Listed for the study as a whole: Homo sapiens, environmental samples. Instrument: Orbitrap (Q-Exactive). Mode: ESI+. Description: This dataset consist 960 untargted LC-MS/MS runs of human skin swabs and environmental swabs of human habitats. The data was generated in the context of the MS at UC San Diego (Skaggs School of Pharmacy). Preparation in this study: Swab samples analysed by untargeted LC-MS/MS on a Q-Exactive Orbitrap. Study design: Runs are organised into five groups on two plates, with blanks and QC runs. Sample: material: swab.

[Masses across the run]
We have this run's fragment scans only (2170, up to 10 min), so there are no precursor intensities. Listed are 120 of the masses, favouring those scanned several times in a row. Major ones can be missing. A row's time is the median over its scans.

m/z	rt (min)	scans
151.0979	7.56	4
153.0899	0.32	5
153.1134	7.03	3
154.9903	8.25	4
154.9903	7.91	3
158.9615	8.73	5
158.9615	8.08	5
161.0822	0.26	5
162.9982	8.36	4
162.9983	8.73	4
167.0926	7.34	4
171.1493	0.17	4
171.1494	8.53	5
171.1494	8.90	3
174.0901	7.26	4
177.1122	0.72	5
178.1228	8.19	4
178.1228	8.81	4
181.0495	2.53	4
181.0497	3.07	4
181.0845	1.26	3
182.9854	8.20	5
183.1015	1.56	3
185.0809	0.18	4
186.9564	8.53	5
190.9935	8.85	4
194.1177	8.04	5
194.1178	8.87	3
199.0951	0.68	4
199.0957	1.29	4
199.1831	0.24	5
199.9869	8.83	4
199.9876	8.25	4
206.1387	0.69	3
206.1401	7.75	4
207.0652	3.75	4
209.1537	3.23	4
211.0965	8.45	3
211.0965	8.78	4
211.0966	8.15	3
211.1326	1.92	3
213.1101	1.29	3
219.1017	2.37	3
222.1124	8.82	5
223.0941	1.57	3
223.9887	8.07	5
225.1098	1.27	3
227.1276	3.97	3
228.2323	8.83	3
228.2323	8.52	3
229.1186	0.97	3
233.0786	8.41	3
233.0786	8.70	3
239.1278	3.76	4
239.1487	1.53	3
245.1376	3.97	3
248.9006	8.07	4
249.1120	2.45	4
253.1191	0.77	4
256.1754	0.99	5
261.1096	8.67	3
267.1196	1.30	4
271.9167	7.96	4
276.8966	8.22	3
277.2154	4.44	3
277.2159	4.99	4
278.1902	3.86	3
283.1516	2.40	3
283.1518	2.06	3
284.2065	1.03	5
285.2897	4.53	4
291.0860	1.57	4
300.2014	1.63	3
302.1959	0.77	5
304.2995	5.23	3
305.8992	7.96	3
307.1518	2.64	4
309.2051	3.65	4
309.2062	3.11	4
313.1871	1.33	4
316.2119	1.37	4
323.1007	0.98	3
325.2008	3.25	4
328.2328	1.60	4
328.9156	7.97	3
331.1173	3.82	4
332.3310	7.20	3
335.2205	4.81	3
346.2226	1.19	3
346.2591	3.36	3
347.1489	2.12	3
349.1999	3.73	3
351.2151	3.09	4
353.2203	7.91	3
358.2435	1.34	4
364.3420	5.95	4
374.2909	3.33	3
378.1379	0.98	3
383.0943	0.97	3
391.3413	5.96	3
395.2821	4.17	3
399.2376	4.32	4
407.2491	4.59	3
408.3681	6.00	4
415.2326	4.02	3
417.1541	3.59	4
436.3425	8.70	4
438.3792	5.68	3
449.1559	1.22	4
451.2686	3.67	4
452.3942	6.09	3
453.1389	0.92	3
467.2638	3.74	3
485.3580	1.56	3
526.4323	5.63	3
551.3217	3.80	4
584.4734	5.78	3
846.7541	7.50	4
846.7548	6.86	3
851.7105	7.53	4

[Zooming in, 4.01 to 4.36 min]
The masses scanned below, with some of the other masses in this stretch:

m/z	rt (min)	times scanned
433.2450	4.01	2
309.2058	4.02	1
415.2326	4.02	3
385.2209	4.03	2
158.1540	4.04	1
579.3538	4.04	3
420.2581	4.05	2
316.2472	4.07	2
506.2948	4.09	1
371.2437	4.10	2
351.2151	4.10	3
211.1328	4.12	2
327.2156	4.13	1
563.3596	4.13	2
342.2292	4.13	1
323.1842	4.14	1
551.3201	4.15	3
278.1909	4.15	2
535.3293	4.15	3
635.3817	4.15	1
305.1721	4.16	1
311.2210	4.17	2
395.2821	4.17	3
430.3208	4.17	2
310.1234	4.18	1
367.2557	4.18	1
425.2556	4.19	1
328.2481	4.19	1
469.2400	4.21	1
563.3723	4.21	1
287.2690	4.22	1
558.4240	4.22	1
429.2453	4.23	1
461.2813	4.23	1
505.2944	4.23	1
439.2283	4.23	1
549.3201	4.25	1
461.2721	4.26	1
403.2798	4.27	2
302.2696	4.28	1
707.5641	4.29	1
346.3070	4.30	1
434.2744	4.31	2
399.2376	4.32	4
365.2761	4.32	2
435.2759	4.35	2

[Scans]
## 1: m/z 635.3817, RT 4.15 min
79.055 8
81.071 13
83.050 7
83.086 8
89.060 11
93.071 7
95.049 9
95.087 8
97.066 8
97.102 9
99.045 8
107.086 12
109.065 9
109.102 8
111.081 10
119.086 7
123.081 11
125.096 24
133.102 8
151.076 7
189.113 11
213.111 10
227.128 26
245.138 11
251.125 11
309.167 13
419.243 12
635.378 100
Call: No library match. No formula scored well. Small ions: 111.081 C7H11O+, 107.086 C8H11+, 95.049 C6H7O+, 89.060 C4H9O2+, 81.071 C6H9+. Commonly read as 89.060 (polyethylene glycol unit), though other structures fit.

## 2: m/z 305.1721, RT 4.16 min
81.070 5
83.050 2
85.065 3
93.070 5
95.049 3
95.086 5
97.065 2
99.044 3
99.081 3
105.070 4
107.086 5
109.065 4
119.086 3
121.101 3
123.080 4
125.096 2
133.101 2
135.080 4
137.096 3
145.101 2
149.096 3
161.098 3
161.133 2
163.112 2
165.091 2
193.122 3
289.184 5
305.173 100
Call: Ion formula probably C16H26NaO4+. This ion alone may not settle the call.

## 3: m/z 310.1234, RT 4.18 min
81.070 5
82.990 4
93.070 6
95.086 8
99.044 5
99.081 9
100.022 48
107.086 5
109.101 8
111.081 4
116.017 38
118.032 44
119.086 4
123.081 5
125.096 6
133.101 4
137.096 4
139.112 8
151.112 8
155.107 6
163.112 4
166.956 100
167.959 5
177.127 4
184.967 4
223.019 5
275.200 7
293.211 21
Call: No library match. No formula scored well. Small ions: 151.112 C10H15O+, 139.112 C9H15O+, 109.101 C8H13+, 99.081 C6H11O+, 95.086 C7H11+.

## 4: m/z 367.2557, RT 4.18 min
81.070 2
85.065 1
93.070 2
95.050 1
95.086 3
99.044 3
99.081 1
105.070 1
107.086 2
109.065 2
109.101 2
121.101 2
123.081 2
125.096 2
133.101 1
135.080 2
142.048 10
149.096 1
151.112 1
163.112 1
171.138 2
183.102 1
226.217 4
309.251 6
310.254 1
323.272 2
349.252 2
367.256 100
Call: Fragments: 309.251 C16H34N2NaO2+, 226.217 C14H28NO+, 142.048 C4H9NNaO3+, 107.086 C8H11+, 99.044 C5H7O2+, 95.086 C7H11+. Likely formula C18H36N2O4 ([M+Na]+, ion C18H36N2NaO4+).
Chance of each structure for C18H36N2O4 [M+Na]+: 45% CCCCCCCCCCCC(=O)NCCN(CCO)CC(=O)O; 55% not listed

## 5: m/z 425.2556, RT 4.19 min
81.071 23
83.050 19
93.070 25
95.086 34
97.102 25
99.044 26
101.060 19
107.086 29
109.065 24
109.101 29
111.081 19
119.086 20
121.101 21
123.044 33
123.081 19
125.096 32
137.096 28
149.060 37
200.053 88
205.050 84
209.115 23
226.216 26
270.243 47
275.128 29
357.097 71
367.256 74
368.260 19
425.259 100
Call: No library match. No formula scored well. Small ions: 137.096 C9H13O+, 123.044 C7H7O2+, 109.101 C8H13+, 107.086 C8H11+, 95.086 C7H11+.

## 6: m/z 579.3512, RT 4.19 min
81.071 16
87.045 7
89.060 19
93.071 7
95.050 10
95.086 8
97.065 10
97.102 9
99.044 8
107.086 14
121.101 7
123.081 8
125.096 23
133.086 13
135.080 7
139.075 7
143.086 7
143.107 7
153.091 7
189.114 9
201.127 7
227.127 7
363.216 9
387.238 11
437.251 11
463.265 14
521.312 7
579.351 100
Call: Ion formula probably C32H51O9+. This scan alone may not settle the call.

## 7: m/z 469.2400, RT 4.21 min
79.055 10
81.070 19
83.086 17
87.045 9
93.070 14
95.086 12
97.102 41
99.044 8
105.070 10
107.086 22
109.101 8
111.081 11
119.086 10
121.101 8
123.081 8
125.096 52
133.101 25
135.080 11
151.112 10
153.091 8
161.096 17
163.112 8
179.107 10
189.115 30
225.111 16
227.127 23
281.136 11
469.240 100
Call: Likely formula C22H38O9 ([M+Na]+, ion C22H38NaO9+). This scan alone may not settle the call.

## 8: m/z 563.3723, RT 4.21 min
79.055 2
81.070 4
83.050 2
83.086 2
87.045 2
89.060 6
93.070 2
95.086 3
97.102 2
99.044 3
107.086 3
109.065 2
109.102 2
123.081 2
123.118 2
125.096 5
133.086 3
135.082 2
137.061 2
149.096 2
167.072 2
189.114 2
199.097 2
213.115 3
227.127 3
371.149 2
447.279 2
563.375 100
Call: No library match. No formula scored well. Small ions: 133.086 C6H13O3+, 107.086 C8H11+, 95.086 C7H11+, 89.060 C4H9O2+, 81.070 C6H9+. Commonly read as 133.086 (polyethylene glycol unit), 89.060 (polyethylene glycol unit), though other structures fit.

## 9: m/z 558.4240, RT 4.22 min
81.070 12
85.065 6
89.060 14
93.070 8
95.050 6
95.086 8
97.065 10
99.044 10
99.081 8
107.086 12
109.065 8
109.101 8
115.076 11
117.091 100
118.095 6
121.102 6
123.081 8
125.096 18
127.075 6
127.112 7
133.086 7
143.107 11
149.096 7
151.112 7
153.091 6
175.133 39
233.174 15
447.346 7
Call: Fragments: 233.174 C12H25O4+, 175.133 C9H19O3+, 117.091 C6H13O2+. [M+NH4]+ of C27H56O10, probably PPG (9), CC(O)COC(C)COC(C)COC(C)COC(C)COC(C)COC(C)COC(C)COC(C)CO.
Chance of each structure for C27H56O10 [M+NH4]+: 81% PPG (9), CC(O)COC(C)COC(C)COC(C)COC(C)COC(C)COC(C)COC(C)COC(C)CO; 19% not listed

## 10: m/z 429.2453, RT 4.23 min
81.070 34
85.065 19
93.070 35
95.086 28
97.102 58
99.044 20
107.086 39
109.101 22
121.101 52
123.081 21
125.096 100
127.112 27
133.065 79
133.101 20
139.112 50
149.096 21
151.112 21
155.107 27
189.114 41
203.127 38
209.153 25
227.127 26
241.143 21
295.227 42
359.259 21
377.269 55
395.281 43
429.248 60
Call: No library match. No formula scored well. Small ions: 139.112 C9H15O+, 121.101 C9H13+, 107.086 C8H11+, 97.102 C7H13+, 93.070 C7H9+.

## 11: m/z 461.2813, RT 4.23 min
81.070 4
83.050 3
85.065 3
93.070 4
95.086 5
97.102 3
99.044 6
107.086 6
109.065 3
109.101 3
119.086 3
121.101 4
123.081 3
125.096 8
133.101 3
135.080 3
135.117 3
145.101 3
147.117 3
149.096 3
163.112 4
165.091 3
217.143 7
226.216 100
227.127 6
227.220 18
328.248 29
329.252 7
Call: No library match. No formula scored well. Small ions: 107.086 C8H11+, 99.044 C5H7O2+.

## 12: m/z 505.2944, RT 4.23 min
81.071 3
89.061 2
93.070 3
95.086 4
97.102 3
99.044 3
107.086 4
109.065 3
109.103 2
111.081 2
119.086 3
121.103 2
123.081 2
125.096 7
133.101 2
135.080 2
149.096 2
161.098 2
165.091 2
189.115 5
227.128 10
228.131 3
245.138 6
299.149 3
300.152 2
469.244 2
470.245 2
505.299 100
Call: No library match. Ranked ion formulas (unconfirmed): C24H45N2O7S+ 0.16. Small ions: 107.086 C8H11+, 97.102 C7H13+, 95.086 C7H11+, 93.070 C7H9+, 81.071 C6H9+.

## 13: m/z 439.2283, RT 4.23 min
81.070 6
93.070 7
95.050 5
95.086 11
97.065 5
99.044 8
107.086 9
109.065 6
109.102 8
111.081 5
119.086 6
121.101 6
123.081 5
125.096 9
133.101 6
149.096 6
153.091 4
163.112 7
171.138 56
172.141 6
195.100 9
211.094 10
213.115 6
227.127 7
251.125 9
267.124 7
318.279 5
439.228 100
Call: Likely formula C21H36O8 ([M+Na]+, ion C21H36NaO8+). This scan alone may not settle the call.

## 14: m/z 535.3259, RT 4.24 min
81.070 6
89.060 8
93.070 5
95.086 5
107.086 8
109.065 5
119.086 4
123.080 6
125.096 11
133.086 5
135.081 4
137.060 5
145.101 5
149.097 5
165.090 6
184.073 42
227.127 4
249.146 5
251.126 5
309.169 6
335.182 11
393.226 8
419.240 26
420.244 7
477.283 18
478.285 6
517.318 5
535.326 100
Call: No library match. No formula scored well. Small ions: 133.086 C6H13O3+, 109.065 C7H9O+, 107.086 C8H11+, 89.060 C4H9O2+, 81.070 C6H9+. Commonly read as 89.060 (polyethylene glycol unit), though other structures fit.

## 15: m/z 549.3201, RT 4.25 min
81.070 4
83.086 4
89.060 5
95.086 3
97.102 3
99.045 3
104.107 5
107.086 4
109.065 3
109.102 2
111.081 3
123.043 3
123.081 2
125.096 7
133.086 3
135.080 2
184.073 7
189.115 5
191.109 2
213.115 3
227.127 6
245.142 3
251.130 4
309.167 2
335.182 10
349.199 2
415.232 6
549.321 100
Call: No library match. Ranked ion formulas (unconfirmed): C26H49N2O8S+ 0.27. Small ions: 107.086 C8H11+, 104.107 C5H14NO+, 89.060 C4H9O2+, 83.086 C6H11+, 81.070 C6H9+. Commonly read as 104.107 (choline), 89.060 (polyethylene glycol unit), though other structures fit.

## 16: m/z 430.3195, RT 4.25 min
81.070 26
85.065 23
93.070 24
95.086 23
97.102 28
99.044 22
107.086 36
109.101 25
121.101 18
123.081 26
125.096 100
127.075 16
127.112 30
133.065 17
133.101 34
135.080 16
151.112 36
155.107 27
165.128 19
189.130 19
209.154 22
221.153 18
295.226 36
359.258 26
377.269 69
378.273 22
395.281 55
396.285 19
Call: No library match. No formula scored well. Small ions: 151.112 C10H15O+, 133.101 C10H13+, 127.112 C8H15O+, 107.086 C8H11+, 97.102 C7H13+.

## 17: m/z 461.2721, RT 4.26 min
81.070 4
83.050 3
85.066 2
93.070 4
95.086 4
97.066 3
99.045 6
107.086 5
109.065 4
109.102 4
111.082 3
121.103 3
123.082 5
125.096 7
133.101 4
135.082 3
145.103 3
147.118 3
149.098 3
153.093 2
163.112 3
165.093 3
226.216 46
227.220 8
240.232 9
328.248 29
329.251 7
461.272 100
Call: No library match. No formula scored well. Small ions: 109.102 C8H13+, 107.086 C8H11+, 99.045 C5H7O2+, 95.086 C7H11+, 93.070 C7H9+.

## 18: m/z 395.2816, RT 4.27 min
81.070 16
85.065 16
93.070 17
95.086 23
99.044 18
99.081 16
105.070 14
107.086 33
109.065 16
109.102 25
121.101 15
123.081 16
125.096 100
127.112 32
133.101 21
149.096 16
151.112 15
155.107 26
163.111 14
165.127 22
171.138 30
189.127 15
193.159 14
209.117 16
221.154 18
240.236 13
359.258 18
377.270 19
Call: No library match. Ranked ion formulas (unconfirmed): C20H43O5S+ 0.11; C22H40N2O2P+ 0.10. Small ions: 171.138 C10H19O2+, 155.107 C9H15O2+, 127.112 C8H15O+, 109.102 C8H13+, 107.086 C8H11+.

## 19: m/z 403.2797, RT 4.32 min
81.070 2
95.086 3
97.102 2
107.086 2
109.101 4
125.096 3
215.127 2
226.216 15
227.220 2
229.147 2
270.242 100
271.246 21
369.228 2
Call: Fragments: 270.242 C16H32NO2+, 226.216 C14H28NO+. Ion formula probably C20H39N2O6+.

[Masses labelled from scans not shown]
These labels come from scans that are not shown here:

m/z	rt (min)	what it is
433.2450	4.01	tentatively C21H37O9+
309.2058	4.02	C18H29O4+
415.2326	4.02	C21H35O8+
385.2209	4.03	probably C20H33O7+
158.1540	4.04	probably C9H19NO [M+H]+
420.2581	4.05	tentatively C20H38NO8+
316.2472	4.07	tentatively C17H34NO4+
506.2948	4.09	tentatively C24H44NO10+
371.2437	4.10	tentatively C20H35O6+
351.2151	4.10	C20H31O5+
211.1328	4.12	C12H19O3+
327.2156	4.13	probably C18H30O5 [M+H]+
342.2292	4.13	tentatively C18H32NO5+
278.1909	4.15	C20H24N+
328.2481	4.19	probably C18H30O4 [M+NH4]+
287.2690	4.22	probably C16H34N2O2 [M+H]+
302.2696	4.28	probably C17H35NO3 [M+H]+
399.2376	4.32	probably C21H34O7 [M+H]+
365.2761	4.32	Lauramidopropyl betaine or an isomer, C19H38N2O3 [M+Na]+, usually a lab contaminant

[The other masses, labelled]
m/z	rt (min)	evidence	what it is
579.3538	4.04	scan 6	tentatively C32H51O9+
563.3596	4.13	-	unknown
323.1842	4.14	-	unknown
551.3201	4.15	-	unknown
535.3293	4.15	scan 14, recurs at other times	unknown (perhaps background, or a peak's tail)
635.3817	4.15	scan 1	unknown
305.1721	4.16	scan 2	tentatively C16H26NaO4+
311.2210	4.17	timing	probably [M+H]+ of the molecule that gives 328.2481 (C18H30O4)
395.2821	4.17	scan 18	unknown
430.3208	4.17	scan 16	unknown
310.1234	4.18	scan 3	unknown
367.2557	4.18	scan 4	probably C18H36N2O4 [M+Na]+
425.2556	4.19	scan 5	unknown
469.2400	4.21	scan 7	probably C22H38O9 [M+Na]+
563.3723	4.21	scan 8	unknown
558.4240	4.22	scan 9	likely PPG (9), C27H56O10 [M+NH4]+, usually a lab contaminant
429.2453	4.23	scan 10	unknown
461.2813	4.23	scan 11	unknown
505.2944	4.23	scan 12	unknown
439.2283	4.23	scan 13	probably C21H36O8 [M+Na]+
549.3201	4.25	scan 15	unknown
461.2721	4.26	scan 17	unknown
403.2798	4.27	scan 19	tentatively C20H39N2O6+
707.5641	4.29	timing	probably [2M+Na]+ of the molecule that gives 365.2761 (Lauramidopropyl betaine or an isomer), usually a lab contaminant
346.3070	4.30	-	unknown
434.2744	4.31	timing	probably [M+NH4]+ of the molecule that gives 439.2283 (C21H36O8)
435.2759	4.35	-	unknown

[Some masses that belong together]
- At 4.19 min, 2 masses probably come from one molecule, C18H30O4: 328.2481 [M+NH4]+ and 311.2210 [M+H]+.
- At 4.23 min, 2 masses probably come from one molecule, C21H36O8: 439.2283 [M+Na]+ and 434.2744 [M+NH4]+.
- At 4.32 min, 2 masses probably come from one molecule, Lauramidopropyl betaine or an isomer (C19H38N2O3), usually a lab contaminant: 365.2761 [M+Na]+ and 707.5641 [2M+Na]+.